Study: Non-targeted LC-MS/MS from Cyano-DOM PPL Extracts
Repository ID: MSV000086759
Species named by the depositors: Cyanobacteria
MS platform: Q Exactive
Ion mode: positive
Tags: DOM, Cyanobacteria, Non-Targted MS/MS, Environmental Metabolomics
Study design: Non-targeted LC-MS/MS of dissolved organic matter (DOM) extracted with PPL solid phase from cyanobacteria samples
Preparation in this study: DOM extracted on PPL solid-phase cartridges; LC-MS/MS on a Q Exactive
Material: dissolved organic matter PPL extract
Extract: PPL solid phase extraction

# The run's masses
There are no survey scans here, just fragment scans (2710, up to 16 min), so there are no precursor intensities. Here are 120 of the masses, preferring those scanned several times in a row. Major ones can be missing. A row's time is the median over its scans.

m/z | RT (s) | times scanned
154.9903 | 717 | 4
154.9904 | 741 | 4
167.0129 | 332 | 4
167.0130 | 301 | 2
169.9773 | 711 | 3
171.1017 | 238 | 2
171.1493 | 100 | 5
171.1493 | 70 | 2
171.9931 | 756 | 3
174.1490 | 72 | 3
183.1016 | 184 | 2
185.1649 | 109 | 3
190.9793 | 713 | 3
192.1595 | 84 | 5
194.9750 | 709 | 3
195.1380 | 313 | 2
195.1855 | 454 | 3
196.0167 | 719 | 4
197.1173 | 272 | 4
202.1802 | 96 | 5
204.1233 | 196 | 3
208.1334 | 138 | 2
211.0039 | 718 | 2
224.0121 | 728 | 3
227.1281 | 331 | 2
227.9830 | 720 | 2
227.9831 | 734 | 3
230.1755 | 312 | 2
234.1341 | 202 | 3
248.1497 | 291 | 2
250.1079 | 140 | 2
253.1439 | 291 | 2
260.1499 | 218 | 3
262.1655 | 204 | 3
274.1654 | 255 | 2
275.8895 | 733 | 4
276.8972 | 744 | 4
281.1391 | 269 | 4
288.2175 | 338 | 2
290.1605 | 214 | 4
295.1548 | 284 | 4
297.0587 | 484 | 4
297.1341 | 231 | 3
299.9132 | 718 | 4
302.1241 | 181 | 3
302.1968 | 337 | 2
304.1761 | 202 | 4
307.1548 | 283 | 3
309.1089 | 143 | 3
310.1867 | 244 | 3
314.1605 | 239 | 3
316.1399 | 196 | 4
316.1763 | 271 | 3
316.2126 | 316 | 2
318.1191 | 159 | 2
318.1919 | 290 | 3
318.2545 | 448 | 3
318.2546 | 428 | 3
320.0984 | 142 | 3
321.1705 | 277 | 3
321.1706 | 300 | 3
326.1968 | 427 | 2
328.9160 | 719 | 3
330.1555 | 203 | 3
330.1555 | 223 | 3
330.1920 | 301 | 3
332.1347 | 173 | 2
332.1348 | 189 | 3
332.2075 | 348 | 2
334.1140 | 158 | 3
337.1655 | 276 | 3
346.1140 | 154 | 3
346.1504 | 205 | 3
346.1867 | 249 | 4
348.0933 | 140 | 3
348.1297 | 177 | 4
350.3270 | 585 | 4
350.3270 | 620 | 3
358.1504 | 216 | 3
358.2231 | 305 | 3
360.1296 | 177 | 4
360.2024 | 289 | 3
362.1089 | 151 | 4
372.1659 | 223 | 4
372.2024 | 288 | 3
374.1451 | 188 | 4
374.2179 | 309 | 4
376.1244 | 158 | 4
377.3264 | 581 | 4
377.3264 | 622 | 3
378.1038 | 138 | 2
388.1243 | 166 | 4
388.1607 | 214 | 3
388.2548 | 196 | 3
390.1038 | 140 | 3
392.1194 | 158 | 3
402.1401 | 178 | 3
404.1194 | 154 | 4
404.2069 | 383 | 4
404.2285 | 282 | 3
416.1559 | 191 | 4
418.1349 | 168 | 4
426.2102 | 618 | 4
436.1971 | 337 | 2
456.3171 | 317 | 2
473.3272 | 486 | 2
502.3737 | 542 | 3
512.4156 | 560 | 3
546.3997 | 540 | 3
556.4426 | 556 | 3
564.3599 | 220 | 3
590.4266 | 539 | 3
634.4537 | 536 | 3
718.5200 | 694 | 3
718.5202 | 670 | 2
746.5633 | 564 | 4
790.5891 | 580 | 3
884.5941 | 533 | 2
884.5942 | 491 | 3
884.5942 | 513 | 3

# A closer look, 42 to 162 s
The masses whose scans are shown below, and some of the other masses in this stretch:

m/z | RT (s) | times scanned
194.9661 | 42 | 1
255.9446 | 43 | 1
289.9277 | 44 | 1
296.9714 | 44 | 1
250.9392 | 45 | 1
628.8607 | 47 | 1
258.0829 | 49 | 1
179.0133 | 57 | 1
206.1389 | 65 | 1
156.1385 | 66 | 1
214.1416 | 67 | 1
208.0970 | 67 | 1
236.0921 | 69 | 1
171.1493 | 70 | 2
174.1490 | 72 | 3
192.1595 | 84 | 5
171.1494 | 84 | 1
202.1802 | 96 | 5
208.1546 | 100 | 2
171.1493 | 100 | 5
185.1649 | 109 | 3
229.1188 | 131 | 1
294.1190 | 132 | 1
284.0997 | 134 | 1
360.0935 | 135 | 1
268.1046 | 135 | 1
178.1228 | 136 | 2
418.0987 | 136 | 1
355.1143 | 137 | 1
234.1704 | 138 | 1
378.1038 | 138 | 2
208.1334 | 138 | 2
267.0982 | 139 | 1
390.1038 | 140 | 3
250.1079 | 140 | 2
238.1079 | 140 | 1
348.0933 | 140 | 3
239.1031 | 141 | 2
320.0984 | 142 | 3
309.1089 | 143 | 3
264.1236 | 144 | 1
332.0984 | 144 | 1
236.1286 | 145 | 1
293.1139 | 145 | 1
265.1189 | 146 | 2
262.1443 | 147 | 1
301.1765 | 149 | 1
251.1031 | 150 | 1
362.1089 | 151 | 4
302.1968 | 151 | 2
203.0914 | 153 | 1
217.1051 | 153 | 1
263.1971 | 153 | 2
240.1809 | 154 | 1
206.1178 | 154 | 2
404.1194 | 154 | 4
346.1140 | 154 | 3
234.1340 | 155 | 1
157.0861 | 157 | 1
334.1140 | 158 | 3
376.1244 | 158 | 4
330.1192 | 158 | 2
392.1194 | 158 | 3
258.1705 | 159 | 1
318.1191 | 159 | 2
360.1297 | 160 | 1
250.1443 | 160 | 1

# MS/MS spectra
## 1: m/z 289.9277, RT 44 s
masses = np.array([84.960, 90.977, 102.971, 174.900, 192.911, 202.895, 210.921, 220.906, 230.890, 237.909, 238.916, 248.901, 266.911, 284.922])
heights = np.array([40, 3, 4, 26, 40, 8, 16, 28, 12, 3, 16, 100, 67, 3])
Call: Reads as inorganic or metal-containing ion.

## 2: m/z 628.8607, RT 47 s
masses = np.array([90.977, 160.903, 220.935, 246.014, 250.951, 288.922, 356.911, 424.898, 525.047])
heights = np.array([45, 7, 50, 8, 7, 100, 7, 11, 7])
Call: Reads as inorganic or metal-containing ion.

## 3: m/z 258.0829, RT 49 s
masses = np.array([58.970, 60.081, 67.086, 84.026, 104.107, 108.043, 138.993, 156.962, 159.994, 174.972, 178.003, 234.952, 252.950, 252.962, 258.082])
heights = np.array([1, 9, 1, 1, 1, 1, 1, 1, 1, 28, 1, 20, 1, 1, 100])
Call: Fragments with one fitting formula: 104.107 C5H14NO+.

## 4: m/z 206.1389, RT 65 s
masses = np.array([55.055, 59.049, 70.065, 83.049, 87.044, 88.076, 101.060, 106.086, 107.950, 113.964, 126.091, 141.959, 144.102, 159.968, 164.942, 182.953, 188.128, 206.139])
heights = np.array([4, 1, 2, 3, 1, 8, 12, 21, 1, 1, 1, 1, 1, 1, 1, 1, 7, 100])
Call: Fragments: 106.086 C4H12NO2+, 101.060 C5H9O2+, 88.076 C4H10NO+. C9H20NO4+; most likely C9H19NO4 as [M+H]+. No structure assigned.
Chance of each structure for C9H19NO4 [M+H]+:
- 4-[bis(2-hydroxyethyl)amino]pentanoic acid, CC(CCC(=O)O)N(CCO)CCO 18%
- 5-[bis(2-hydroxyethyl)amino]pentanoic acid, O=C(O)CCCCN(CCO)CCO 9%
- something else 73%

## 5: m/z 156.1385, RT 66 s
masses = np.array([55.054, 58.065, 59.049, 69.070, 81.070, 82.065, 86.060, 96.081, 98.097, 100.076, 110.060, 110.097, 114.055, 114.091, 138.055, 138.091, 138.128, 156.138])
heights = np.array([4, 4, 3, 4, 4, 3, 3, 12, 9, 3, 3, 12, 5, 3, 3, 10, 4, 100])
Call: Peaks explained: 110.097 C7H12N+, 98.097 C6H12N+, 96.081 C6H10N+. The ion is C9H18NO+. Possibly formed in the source.

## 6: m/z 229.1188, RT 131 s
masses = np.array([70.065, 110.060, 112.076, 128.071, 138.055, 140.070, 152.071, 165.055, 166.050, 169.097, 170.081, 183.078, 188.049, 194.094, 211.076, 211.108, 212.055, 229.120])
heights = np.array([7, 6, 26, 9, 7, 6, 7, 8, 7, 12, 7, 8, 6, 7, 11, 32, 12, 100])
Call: Fragment formulas: 211.108 C10H15N2O3+, 169.097 C8H13N2O2+, 166.050 C8H8NO3+, 165.055 C9H9O3+, 128.071 C6H10NO2+, 112.076 C6H10NO+. C10H17N2O4+; most likely C10H16N2O4 as [M+H]+. No structure assigned.

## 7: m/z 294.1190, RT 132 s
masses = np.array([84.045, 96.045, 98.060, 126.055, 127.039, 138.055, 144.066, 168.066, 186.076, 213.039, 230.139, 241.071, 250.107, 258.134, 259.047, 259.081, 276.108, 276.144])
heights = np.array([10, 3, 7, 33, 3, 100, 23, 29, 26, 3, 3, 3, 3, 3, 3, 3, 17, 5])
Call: Fragments: 168.066 C8H10NO3+, 138.055 C7H8NO2+, 126.055 C6H8NO2+. [M+H]+, C11H19NO8, CC(=O)NC1C(O)OC(CO)C(O)C1OC(C)C(=O)O, N-Acetylmuramic Acid [level 2]. Class: Organic oxygen compounds / Organooxygen compounds.

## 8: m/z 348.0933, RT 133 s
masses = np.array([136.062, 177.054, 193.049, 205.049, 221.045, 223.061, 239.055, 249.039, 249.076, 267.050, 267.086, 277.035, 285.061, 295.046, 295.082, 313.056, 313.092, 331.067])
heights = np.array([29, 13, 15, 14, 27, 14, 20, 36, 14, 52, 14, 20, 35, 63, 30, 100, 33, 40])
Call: Assigned ions: 313.056 C13H13O9+, 295.046 C13H11O8+. C13H18NO10+; most likely C13H14O10 as [M+NH4]+. No structure assigned. Class: Carboxylic acids and derivatives.

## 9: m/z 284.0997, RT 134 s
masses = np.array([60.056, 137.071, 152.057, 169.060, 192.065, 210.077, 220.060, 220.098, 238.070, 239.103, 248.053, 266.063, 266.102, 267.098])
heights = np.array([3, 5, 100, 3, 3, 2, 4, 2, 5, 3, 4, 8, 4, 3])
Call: Assigned ions: 152.057 C5H6N5O+, 137.071 C7H9N2O+. [M+H]+ of C10H13N5O5; a weak lead is Guanosine, Nc1nc2c(ncn2C2OC(CO)C(O)C2O)c(=O)[nH]1 or something close to it.
Chance of each structure for C10H13N5O5 [M+H]+:
- Guanosine, Nc1nc2c(ncn2C2OC(CO)C(O)C2O)c(=O)[nH]1 16%
- Crotonoside, Nc1nc(O)nc2c1ncn2C1OC(CO)C(O)C1O 8%
- something else 76%

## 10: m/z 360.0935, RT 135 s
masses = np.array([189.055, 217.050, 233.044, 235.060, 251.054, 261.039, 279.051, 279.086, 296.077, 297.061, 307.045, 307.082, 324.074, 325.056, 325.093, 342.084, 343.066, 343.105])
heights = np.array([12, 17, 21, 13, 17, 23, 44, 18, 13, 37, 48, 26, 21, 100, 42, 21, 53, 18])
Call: Assigned product ions: 343.066 C14H15O10+, 325.056 C14H13O9+. The ion is C14H18NO10+.

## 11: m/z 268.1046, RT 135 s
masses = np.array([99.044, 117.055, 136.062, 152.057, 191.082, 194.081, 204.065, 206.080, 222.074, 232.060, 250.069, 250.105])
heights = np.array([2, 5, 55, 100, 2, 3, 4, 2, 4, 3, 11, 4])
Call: Assigned ions: 152.057 C5H6N5O+, 136.062 C5H6N5+, 117.055 C5H9O3+. C10H14N5O4+; most likely C10H13N5O4 as [M+H]+. No structure assigned.

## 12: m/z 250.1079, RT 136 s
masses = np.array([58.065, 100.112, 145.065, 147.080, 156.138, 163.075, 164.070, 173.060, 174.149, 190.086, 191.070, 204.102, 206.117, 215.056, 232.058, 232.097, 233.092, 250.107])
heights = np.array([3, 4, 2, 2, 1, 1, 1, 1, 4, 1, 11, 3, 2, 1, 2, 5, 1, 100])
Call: The ion is C13H16NO4+.

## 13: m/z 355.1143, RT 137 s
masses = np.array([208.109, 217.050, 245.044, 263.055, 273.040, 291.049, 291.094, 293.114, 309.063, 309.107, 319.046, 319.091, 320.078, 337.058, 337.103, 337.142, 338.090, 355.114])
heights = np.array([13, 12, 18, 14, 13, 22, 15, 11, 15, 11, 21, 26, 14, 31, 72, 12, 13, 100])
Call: C15H19N2O8+; most likely C15H18N2O8 as [M+H]+. No structure assigned.

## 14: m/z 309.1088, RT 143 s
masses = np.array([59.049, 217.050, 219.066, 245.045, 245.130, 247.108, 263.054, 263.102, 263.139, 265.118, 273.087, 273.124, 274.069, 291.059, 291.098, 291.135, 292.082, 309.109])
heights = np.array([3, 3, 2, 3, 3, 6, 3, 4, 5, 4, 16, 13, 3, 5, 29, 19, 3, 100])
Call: Assigned product ions: 291.098 C14H15N2O5+, 273.087 C14H13N2O4+, 265.118 C13H17N2O4+, 247.108 C13H15N2O3+. C14H17N2O6+; most likely C14H16N2O6 as [M+H]+. No structure assigned.

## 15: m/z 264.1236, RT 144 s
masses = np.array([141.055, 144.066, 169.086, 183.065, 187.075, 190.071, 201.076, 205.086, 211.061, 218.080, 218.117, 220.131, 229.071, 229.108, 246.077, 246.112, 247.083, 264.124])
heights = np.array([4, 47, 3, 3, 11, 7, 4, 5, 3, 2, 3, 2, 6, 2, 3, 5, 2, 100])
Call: Fragments: 205.086 C12H13O3+, 187.075 C12H11O2+, 144.066 C6H10NO3+. C14H18NO4+; most likely C14H17NO4 as [M+H]+. No structure assigned.

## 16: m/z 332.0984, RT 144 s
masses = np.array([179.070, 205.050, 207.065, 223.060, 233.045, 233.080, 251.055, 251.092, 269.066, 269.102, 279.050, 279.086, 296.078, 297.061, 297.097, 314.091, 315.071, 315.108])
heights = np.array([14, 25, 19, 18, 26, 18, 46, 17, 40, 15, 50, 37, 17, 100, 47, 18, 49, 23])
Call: Fragments: 297.061 C13H13O8+, 279.050 C13H11O7+. C13H18NO9+; most likely C13H14O9 as [M+NH4]+. No structure assigned.

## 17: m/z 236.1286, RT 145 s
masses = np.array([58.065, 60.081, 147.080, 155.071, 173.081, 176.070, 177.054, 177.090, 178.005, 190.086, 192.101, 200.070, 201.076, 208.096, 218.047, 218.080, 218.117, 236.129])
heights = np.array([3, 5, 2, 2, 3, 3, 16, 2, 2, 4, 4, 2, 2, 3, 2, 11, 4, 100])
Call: C13H18NO3+; most likely C13H17NO3 as [M+H]+. No structure assigned. This scan alone may not settle the call.

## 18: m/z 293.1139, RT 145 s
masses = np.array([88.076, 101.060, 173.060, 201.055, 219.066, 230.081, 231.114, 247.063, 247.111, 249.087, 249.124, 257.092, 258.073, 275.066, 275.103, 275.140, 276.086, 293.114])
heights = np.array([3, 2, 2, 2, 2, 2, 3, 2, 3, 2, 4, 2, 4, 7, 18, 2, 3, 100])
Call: C14H17N2O5+; most likely C14H16N2O5 as [M+H]+. No structure assigned.

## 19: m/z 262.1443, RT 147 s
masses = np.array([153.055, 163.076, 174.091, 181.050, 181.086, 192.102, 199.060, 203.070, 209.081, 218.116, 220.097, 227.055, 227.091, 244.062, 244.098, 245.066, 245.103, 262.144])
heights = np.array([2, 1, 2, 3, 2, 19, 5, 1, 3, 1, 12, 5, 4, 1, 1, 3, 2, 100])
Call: Candidate ion formulas, none certain: C15H20NO3+, score 0.65. Neutral losses: C3H6 to 220.097.

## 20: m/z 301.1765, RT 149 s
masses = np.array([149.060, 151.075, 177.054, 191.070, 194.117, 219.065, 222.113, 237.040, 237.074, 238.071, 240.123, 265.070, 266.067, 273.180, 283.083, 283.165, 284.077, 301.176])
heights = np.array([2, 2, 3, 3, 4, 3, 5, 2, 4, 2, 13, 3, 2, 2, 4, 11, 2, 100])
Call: Candidate ion formulas, none certain: C14H25N2O5+, score 0.81. The first would be C14H24N2O5 as [M+H]+. Assuming C14H25N2O5+: fragment formulas: 283.165 C14H23N2O4+, 240.123 C12H18NO4+. Neutral losses: H2O to 283.165, CO to 273.180.

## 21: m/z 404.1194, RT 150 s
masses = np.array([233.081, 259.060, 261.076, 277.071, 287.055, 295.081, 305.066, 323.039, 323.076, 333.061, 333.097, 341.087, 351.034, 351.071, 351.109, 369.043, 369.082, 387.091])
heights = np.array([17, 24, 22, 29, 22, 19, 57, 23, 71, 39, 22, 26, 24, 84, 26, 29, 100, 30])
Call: Reads as metal adduct ion.

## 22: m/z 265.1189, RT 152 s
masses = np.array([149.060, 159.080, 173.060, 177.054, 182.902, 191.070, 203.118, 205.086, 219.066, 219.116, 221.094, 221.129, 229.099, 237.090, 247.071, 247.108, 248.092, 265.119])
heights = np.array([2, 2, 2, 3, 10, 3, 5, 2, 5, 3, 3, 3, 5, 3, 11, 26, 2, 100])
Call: Assigned product ions: 247.108 C13H15N2O3+, 219.066 C12H11O4+, 203.118 C12H15N2O+. C13H17N2O4+; most likely C13H16N2O4 as [M+H]+. No structure assigned.

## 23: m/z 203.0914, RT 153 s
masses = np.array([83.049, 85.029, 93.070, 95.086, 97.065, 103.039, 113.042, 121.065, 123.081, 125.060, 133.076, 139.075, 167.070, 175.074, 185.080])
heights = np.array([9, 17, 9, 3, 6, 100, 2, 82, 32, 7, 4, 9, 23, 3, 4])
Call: The ion is C9H15O5+. This scan alone may not settle the call.

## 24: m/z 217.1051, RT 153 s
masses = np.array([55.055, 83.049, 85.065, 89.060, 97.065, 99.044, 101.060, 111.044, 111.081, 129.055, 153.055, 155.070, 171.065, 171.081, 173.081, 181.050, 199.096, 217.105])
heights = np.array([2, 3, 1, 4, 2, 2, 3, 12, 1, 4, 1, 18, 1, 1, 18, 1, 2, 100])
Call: Best ion formula, uncertain: C9H14N4NaO+. The call may need more than this one scan.

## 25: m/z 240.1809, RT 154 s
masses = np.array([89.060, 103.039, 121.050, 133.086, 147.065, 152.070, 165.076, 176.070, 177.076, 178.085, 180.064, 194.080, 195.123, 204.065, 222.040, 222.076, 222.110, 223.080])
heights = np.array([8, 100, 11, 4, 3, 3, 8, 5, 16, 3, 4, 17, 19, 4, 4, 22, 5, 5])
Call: Assigned product ions: 195.123 C8H19O5+, 103.039 C4H7O3+. C10H26NO5+; most likely C10H22O5 as [M+NH4]+. No structure assigned.

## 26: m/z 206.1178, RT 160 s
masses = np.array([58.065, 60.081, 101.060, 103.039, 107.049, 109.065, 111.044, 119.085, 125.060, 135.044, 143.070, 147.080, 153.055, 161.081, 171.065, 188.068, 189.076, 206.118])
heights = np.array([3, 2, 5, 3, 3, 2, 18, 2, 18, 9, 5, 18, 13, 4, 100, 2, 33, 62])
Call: Best ion formula, uncertain: C12H16NO2+. The call may need more than this one scan. Some main peaks are unassigned, so the spectrum may be mixed.

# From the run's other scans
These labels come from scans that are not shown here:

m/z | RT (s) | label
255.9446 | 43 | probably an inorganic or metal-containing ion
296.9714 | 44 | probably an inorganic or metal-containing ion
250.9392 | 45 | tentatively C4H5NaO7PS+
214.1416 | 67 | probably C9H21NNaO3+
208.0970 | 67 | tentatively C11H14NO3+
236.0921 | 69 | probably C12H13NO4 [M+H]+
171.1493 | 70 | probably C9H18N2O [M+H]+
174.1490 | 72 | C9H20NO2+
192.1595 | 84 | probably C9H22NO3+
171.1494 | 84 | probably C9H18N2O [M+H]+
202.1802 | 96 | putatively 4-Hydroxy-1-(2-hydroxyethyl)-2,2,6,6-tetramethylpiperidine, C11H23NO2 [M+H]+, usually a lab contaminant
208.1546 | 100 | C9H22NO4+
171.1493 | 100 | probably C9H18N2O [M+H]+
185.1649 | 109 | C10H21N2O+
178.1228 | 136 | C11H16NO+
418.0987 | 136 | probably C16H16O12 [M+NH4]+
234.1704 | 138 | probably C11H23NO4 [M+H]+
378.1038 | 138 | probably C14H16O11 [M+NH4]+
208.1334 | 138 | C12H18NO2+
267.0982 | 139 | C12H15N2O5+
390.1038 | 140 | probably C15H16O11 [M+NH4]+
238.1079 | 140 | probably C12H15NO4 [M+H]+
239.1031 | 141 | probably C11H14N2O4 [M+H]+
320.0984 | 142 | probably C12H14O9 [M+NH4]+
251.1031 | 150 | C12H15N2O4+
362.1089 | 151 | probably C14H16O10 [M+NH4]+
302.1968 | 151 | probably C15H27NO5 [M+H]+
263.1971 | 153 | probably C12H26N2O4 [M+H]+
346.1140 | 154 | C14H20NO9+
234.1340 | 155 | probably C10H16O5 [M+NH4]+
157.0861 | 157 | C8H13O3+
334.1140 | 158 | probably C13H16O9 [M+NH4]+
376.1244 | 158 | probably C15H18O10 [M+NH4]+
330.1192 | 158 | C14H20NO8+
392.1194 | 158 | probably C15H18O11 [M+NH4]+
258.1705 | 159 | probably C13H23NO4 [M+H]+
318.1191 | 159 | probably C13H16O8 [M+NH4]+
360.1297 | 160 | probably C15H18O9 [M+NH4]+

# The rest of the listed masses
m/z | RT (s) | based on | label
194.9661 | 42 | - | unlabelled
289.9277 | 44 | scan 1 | probably an inorganic or metal-containing ion
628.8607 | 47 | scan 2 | probably an inorganic or metal-containing ion
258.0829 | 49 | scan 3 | unlabelled
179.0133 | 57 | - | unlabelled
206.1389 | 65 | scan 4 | probably C9H19NO4 [M+H]+
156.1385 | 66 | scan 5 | C9H18NO+
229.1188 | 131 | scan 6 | probably C10H16N2O4 [M+H]+
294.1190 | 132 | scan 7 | putatively N-Acetylmuramic Acid, C11H19NO8 [M+H]+
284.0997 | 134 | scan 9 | tentatively Guanosine or an isomer, C10H13N5O5 [M+H]+
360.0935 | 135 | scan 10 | C14H18NO10+
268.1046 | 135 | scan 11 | probably C10H13N5O4 [M+H]+
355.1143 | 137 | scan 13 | probably C15H18N2O8 [M+H]+
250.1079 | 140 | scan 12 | C13H16NO4+
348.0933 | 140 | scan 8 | probably C13H14O10 [M+NH4]+
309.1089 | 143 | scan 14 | probably C14H16N2O6 [M+H]+
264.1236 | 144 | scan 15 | probably C14H17NO4 [M+H]+
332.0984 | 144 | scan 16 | probably C13H14O9 [M+NH4]+
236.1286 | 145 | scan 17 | probably C13H17NO3 [M+H]+
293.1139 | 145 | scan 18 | probably C14H16N2O5 [M+H]+
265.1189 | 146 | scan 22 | probably C13H16N2O4 [M+H]+
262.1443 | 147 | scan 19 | unlabelled
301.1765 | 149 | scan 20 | unlabelled
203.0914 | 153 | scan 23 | probably C9H15O5+
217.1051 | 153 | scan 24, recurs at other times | tentatively C9H14N4NaO+ (perhaps background, or a peak's tail)
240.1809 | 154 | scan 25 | probably C10H22O5 [M+NH4]+
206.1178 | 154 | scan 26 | tentatively C12H16NO2+ (the spectrum may be mixed)
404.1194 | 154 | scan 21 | probably a metal adduct ion
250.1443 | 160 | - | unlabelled